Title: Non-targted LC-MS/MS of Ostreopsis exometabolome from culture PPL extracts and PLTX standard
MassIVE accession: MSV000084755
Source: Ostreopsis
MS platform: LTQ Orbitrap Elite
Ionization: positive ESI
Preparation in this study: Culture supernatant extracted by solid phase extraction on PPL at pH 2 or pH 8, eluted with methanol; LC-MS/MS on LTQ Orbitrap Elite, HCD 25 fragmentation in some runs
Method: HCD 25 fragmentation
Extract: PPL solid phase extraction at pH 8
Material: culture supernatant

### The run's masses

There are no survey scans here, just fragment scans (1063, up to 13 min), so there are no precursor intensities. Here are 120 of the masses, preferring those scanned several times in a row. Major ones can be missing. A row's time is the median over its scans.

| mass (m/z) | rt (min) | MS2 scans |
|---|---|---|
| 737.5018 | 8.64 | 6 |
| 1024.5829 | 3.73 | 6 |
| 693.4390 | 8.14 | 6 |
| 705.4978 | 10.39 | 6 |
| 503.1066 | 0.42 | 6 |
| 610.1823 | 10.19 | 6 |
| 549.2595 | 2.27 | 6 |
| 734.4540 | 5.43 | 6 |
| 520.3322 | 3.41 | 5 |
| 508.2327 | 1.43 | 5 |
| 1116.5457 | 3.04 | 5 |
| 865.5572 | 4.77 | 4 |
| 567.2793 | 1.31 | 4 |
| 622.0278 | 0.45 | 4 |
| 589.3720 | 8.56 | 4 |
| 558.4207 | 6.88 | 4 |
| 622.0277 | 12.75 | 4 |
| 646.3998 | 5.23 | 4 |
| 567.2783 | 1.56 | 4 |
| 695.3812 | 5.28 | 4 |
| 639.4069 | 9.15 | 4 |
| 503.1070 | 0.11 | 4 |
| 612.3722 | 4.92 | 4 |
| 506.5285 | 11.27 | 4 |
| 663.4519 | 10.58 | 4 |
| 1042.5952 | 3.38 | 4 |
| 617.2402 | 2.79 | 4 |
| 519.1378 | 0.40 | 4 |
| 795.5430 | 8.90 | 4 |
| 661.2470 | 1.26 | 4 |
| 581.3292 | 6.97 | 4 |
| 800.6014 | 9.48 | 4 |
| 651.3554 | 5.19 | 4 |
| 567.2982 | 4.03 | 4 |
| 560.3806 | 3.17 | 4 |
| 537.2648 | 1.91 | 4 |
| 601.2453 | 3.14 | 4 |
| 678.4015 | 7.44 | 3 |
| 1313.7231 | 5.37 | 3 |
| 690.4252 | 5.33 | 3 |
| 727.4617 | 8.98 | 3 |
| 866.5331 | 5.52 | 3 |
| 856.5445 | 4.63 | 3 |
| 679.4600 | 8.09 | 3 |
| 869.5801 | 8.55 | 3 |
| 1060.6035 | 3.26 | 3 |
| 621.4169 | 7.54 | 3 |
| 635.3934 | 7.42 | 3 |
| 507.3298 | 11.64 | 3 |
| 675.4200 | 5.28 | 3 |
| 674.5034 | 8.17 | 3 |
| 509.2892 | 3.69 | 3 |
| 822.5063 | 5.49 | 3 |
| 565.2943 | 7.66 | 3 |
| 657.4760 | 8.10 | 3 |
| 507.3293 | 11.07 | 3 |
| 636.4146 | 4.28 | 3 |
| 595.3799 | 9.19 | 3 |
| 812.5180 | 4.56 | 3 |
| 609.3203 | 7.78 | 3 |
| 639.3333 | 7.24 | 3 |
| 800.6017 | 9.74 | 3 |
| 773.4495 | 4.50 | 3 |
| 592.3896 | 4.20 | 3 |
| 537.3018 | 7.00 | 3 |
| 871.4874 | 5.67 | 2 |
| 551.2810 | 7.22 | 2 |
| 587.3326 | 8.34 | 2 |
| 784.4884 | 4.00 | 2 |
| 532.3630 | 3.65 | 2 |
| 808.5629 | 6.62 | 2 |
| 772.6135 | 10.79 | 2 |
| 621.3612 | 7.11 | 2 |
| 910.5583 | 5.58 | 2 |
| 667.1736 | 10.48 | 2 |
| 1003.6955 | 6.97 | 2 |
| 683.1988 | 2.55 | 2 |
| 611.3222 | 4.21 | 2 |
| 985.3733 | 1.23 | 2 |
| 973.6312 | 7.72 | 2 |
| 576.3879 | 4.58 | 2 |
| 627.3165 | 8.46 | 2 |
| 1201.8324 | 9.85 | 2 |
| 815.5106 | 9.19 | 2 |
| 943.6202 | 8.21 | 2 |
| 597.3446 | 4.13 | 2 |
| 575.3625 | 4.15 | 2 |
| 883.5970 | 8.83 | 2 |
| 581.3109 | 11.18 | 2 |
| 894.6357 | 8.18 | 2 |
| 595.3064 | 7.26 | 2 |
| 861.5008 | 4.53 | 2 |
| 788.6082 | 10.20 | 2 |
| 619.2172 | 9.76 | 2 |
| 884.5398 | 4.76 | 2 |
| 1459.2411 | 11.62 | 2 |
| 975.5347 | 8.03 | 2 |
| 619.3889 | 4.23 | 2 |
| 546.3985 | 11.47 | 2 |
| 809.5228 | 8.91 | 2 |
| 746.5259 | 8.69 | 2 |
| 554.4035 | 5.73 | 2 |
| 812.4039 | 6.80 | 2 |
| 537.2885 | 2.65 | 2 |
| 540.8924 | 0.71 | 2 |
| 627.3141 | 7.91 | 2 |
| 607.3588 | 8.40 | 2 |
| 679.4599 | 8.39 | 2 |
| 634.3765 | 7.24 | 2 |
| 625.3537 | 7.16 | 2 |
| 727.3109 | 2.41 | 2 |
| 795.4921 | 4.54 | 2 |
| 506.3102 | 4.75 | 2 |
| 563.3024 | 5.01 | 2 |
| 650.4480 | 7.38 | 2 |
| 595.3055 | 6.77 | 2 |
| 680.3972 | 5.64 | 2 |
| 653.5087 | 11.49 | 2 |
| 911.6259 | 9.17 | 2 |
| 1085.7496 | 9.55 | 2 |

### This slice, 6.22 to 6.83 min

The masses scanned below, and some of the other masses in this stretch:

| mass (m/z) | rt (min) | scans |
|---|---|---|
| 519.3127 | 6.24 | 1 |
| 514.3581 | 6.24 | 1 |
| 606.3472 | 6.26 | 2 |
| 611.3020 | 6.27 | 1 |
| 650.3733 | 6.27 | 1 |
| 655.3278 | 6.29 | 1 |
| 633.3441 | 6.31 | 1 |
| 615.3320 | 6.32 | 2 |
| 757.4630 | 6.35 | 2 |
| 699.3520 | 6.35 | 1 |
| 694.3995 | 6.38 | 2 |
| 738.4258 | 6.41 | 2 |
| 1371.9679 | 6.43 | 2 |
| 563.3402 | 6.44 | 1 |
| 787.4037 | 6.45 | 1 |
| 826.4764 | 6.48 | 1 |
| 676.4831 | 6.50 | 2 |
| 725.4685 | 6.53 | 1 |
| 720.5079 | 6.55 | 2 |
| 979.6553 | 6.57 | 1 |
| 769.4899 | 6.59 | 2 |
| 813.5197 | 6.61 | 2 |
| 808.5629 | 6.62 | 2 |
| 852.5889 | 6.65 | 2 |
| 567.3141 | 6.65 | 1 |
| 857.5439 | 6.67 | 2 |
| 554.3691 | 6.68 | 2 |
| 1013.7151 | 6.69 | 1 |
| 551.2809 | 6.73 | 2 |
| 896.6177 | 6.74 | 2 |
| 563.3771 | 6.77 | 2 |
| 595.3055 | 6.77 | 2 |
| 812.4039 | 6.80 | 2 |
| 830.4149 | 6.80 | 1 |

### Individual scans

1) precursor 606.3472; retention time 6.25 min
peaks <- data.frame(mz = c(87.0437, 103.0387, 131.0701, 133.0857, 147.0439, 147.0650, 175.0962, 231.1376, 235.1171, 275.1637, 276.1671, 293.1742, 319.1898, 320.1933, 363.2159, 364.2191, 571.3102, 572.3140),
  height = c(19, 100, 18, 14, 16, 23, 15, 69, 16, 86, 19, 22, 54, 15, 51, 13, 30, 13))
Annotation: Ion C29H52NO12+, likely [M+NH4]+ of C29H48O12; structure open.
Peaks: 87.0437 = C4H7O2+; 103.0387 = C4H7O3+; 131.0701 = C6H11O3+; 147.0439 = C9H7O2+; 147.0650 = C6H11O4+; 175.0962 = C8H15O4+; 231.1376 = C15H19O2+; 235.1171 = C10H19O6+; 275.1637 = C17H23O3+; 293.1742 = C17H25O4+; 319.1898 = C19H27O4+; 571.3102 = C29H47O11+ (loss of H2O + NH3)

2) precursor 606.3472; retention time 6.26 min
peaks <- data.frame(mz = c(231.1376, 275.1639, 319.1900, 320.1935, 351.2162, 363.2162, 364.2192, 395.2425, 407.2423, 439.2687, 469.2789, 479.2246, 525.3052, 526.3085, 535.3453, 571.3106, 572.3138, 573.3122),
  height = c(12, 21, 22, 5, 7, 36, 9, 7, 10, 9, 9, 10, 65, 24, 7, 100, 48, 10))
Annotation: Ion C29H52NO12+, likely [M+NH4]+ of C29H48O12; structure open. This scan alone may not settle the call.
Peaks: 231.1376 = C15H19O2+; 275.1639 = C17H23O3+; 319.1900 = C19H27O4+; 351.2162 = C20H31O5+; 395.2425 = C22H35O6+; 439.2687 = C24H39O7+; 469.2789 = C25H41O8+; 525.3052 = C28H45O9+; 535.3453 = C27H51O10+ (loss of C2HNO2); 571.3106 = C29H47O11+ (loss of H2O + NH3)

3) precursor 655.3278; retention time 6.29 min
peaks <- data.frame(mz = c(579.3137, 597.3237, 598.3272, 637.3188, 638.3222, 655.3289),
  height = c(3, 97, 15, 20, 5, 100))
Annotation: Ion C31H52NaO13+, likely [M+Na]+ of C31H52O13; structure open.
Peaks: 637.3188 = C31H50NaO12+ (loss of H2O); 655.3289 = C31H52NaO13+ precursor

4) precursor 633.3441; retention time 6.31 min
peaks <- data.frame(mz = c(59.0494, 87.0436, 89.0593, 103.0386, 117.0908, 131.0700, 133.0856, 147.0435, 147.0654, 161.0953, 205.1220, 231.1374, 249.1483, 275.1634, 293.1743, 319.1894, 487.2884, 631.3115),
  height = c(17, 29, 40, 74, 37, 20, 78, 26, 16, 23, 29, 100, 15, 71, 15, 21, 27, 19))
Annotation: Appears at about the same time as scan 3, and the two masses fit one molecule, C31H52O13, as [M+Na]+ there and [M+H]+ here. That would make the ion C31H53O13+.
Peaks: 59.0494 = C3H7O+; 87.0436 = C4H7O2+; 89.0593 = C4H9O2+; 103.0386 = C4H7O3+; 117.0908 = C6H13O2+; 131.0700 = C6H11O3+; 147.0435 = C9H7O2+; 147.0654 = C6H11O4+; 161.0953 = C11H13O+; 205.1220 = C13H17O2+; 231.1374 = C15H19O2+; 249.1483 = C15H21O3+; 275.1634 = C17H23O3+; 293.1743 = C17H25O4+; 319.1894 = C19H27O4+; 487.2884 = C25H43O9+

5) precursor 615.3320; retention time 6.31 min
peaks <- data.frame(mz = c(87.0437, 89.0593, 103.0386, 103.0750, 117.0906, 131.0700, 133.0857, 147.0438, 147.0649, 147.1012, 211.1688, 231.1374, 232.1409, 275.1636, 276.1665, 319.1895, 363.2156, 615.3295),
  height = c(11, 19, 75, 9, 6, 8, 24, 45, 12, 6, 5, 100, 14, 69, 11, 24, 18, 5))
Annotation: By mass alone: 131.0700 C6H11O3+, 103.0386 C4H7O3+, 89.0593 C4H9O2+, 87.0437 C4H7O2+.

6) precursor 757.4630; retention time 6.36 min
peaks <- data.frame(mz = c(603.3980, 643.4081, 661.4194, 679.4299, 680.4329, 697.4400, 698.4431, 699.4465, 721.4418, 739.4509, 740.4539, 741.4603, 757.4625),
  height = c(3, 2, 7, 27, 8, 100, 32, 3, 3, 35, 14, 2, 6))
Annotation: Neutral losses: H2O to 739.4509, C2H4O2 to 697.4400.

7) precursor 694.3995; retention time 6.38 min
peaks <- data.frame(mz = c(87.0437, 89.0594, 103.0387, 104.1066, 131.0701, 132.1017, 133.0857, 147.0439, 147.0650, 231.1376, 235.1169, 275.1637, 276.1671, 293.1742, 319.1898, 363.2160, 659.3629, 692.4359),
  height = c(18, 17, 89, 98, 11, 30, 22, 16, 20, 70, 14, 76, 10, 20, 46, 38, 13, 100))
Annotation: Ion formula probably C33H60NO14+. This scan alone may not settle the call.
Peaks: 87.0437 = C4H7O2+; 89.0594 = C4H9O2+; 103.0387 = C4H7O3+; 131.0701 = C6H11O3+; 147.0439 = C9H7O2+; 147.0650 = C6H11O4+; 231.1376 = C15H19O2+; 235.1169 = C10H19O6+; 275.1637 = C17H23O3+; 293.1742 = C17H25O4+; 319.1898 = C19H27O4+; 363.2160 = C21H31O5+; 659.3629 = C33H55O13+ (loss of H2O + NH3)

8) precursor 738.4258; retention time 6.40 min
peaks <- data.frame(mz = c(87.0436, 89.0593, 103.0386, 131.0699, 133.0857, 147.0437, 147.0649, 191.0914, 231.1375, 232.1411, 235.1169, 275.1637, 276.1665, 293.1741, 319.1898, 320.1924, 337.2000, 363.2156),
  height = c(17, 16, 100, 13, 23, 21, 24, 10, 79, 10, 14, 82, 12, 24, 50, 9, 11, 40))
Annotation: Ion C35H64NO15+, likely [M+NH4]+ of C35H60O15; structure open.
Peaks: 87.0436 = C4H7O2+; 89.0593 = C4H9O2+; 103.0386 = C4H7O3+; 131.0699 = C6H11O3+; 147.0437 = C9H7O2+; 147.0649 = C6H11O4+; 191.0914 = C8H15O5+; 231.1375 = C15H19O2+; 235.1169 = C10H19O6+; 275.1637 = C17H23O3+; 293.1741 = C17H25O4+; 319.1898 = C19H27O4+; 337.2000 = C19H29O5+; 363.2156 = C21H31O5+

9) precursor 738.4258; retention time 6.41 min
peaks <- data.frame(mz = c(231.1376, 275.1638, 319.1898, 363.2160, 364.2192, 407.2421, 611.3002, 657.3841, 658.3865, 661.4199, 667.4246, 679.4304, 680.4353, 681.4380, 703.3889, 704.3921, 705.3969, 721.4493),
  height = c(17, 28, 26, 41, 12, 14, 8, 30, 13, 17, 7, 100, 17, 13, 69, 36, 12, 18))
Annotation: Ion formula C35H64NO15+; adduct and structure open. This scan alone may not settle the call.

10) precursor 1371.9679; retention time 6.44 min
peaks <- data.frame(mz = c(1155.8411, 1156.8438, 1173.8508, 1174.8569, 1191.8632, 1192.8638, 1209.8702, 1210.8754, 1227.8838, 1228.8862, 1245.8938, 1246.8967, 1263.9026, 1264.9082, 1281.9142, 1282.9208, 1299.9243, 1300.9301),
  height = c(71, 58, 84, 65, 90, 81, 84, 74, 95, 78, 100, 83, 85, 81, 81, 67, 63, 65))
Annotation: Unassigned.

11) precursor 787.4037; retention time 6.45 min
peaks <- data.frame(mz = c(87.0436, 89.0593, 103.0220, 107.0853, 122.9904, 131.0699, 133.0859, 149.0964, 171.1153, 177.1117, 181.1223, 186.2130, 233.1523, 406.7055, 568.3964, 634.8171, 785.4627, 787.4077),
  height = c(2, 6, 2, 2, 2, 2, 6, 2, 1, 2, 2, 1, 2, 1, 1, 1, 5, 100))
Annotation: By mass alone: 149.0964 C10H13O+, 107.0853 C8H11+, 89.0593 C4H9O2+, 87.0436 C4H7O2+.

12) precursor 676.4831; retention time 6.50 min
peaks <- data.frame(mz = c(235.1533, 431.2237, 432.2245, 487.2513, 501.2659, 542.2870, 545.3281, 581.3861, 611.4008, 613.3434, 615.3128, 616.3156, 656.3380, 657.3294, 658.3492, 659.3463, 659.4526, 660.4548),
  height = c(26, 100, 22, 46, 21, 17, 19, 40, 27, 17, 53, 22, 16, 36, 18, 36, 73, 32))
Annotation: Ion formula probably C32H70NO13+. This scan alone may not settle the call. Some main peaks are unassigned, so the spectrum may be mixed.

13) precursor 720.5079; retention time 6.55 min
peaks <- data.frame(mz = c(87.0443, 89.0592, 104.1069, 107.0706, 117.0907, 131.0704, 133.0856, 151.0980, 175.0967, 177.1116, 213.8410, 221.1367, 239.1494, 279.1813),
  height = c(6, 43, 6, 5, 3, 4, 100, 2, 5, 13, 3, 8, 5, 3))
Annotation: By mass alone: 104.1069 C5H14NO+, 89.0592 C4H9O2+, 87.0443 C4H7O2+.

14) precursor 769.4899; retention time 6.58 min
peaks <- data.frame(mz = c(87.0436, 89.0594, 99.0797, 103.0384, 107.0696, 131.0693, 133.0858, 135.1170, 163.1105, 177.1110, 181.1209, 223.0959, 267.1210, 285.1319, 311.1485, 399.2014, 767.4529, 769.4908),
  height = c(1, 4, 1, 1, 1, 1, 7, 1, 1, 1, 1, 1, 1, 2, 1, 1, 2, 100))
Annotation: By mass alone: 135.1170 C10H15+, 107.0696 C4H11O3+, 103.0384 C4H7O3+, 89.0594 C4H9O2+, 87.0436 C4H7O2+.

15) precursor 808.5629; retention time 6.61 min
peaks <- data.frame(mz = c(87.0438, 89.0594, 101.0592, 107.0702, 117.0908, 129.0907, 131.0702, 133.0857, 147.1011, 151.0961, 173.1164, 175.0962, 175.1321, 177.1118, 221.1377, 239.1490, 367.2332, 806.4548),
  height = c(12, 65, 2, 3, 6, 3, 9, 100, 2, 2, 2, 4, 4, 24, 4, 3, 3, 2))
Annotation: Ion formula probably C38H82NO16+. Likely class: Organooxygen compounds.
Candidates for C38H78O16 [M+NH4]+, with the chance of each: OCCOCCOCCOCCOCCOCCOCCOCCCCCCCCCCOCCOCCOCCOCCOCCOCCOCCO (in silico): 0.12; CCCCCCCCOCCOCCOCCOCCOCCOCCOCCOCCOCCOCCOCCOCCOCCOCCOCCO: 0.11; not listed: 0.77
Peaks: 87.0438 = C4H7O2+; 89.0594 = C4H9O2+; 117.0908 = C6H13O2+; 131.0702 = C6H11O3+; 175.0962 = C8H15O4+; 177.1118 = C8H17O4+

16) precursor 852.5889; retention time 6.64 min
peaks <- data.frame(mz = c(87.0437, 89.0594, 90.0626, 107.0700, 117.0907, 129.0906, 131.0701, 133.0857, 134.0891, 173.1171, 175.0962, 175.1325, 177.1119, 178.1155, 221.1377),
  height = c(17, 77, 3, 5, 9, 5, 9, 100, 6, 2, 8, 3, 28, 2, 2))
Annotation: By mass alone: 131.0701 C6H11O3+, 89.0594 C4H9O2+, 87.0437 C4H7O2+.

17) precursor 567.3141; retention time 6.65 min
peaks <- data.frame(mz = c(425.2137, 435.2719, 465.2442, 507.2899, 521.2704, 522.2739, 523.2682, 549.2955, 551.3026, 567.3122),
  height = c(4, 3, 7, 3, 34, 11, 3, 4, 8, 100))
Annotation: Ion formula probably C28H48NaO10+.
Peaks: 425.2137 = C20H34NaO8+; 435.2719 = C23H40NaO6+; 465.2442 = C23H38NaO8+; 507.2899 = C26H44NaO8+ (loss of C2H4O2); 521.2704 = C26H42NaO9+ (loss of C2H6O); 567.3122 = C28H48NaO10+ precursor

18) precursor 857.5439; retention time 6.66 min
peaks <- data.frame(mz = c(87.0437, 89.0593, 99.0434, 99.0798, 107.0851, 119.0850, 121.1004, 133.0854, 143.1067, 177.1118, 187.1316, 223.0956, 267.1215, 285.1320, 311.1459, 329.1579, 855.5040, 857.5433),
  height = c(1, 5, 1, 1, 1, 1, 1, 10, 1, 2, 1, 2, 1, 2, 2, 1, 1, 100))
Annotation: By mass alone: 143.1067 C8H15O2+, 121.1004 C9H13+, 119.0850 C9H11+, 107.0851 C8H11+, 89.0593 C4H9O2+, 87.0437 C4H7O2+.

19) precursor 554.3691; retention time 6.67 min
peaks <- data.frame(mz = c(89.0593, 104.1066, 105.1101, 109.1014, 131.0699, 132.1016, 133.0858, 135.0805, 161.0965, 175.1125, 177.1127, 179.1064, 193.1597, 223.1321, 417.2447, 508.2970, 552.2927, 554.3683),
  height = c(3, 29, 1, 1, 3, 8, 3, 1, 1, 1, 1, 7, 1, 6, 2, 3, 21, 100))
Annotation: Ion formula probably C30H52NO8+.
Peaks: 104.1066 = C5H14NO+; 109.1014 = C8H13+; 131.0699 = C6H11O3+; 132.1016 = C6H14NO2+; 135.0805 = C9H11O+; 161.0965 = C11H13O+; 179.1064 = C11H15O2+; 223.1321 = C13H19O3+; 554.3683 = C30H52NO8+ precursor

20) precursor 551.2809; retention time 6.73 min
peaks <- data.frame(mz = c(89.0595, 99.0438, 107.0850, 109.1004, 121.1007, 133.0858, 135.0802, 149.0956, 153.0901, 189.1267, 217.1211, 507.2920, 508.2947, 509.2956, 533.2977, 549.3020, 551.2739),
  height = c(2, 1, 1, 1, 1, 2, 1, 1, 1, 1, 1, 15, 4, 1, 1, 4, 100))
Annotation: Neutral losses: CO2 to 507.2920. By mass alone: 121.1007 C9H13+, 89.0595 C4H9O2+. Candidate ion formulas, none certain: C24H43N2O12+ 0.09.

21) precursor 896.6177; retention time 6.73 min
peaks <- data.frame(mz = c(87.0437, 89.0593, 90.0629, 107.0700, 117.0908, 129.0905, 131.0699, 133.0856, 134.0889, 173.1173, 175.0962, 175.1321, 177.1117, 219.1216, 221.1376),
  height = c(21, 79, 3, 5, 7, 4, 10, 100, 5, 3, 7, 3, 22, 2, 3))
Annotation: By mass alone: 117.0908 C6H13O2+, 89.0593 C4H9O2+, 87.0437 C4H7O2+.

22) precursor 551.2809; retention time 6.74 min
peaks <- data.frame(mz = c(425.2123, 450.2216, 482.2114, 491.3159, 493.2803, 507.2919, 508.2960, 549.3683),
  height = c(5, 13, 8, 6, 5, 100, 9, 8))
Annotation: Ion C27H44NaO10+, likely [M+Na]+ of C27H44O10; structure open.
Peaks: 425.2123 = C20H34NaO8+; 450.2216 = C22H35NaO8+•; 493.2803 = C27H41O8+; 507.2919 = C26H44NaO8+ (loss of CO2)

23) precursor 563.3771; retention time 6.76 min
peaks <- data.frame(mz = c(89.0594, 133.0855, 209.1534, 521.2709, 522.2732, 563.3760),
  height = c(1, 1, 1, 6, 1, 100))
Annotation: Ion formula probably C29H55O10+. This scan alone may not settle the call.

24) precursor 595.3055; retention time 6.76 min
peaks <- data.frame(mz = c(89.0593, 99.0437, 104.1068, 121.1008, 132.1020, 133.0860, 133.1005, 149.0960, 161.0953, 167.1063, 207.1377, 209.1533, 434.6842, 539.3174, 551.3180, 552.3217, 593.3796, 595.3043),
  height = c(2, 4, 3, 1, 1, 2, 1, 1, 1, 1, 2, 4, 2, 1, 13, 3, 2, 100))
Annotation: By mass alone: 149.0960 C10H13O+, 132.1020 C6H14NO2+, 121.1008 C9H13+, 104.1068 C5H14NO+, 89.0593 C4H9O2+.

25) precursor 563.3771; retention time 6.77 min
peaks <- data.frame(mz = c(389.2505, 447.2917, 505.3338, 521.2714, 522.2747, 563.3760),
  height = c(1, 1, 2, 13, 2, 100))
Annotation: Ion formula probably C29H55O10+. This scan alone may not settle the call.

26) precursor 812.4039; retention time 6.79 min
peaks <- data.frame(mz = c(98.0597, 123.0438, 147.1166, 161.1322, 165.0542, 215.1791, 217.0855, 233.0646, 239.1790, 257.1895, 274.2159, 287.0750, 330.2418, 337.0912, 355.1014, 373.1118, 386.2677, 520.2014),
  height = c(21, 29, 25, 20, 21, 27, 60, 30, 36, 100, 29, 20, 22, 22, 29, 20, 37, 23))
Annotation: By mass alone: 161.1322 C12H17+, 147.1166 C11H15+, 123.0438 C7H7O2+.

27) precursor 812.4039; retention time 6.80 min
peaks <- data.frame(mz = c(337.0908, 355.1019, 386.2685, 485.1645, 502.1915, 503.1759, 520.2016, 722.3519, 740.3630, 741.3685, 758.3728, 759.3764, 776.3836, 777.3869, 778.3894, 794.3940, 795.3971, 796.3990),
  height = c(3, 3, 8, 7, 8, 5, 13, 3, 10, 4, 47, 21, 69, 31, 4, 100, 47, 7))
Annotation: Neutral losses: H2O to 794.3940, 2 H2O to 776.3836, 3 H2O to 758.3728.

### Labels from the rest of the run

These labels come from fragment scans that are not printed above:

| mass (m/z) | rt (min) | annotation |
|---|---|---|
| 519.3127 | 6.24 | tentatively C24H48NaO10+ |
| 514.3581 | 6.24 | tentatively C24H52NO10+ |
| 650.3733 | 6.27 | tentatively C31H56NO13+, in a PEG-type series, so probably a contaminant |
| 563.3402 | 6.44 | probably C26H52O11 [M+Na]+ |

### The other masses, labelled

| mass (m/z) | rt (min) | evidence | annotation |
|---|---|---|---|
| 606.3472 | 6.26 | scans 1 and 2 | probably C29H48O12 [M+NH4]+, in a PEG-type series, so probably a contaminant |
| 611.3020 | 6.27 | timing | probably [M+Na]+ of the molecule that gives 606.3472 (C29H48O12), in a PEG-type series, so probably a contaminant |
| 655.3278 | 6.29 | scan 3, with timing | probably [M+Na]+ of the molecule that gives 633.3441 (C31H52O13) |
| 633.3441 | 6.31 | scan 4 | probably C31H52O13 [M+H]+ |
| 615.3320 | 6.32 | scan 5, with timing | probably [M+H-H2O]+ of the molecule that gives 633.3441 (C31H52O13) |
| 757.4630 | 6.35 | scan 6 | no label |
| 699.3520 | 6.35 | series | probably a PEG-type polymer or detergent, in a series 44.026 Da apart in neutral mass |
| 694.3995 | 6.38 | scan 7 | tentatively C33H60NO14+, in a PEG-type series, so probably a contaminant |
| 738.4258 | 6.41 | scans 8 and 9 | probably C35H60O15 [M+NH4]+, in a PEG-type series, so probably a contaminant |
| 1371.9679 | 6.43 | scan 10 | no label |
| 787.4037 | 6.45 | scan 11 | no label |
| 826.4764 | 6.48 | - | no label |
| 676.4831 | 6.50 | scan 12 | tentatively C32H70NO13+ (the spectrum may be mixed) |
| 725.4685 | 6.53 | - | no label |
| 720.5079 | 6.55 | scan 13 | no label |
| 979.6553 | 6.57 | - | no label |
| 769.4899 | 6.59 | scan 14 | no label |
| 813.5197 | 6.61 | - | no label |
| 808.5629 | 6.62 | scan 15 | tentatively C38H82NO16+ |
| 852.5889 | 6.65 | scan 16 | no label |
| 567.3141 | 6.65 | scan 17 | tentatively C28H48NaO10+ |
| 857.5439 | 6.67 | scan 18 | no label |
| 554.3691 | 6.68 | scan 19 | tentatively C30H52NO8+ |
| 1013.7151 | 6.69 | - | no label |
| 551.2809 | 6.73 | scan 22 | probably C27H44O10 [M+Na]+, in a PEG-type series, so probably a contaminant |
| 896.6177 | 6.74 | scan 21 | no label |
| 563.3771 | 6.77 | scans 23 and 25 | tentatively C29H55O10+ |
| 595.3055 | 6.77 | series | probably a PEG-type polymer or detergent, in a series 44.026 Da apart in neutral mass |
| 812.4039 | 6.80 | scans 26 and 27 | no label |
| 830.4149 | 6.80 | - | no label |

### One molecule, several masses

- At 6.26 min, 2 masses probably come from one molecule, C29H48O12, in a PEG-type series, so probably a contaminant: 606.3472 [M+NH4]+ and 611.3020 [M+Na]+.
- At 6.31 min, 3 masses probably come from one molecule, C31H52O13: 633.3441 [M+H]+, 655.3278 [M+Na]+ and 615.3320 [M+H-H2O]+.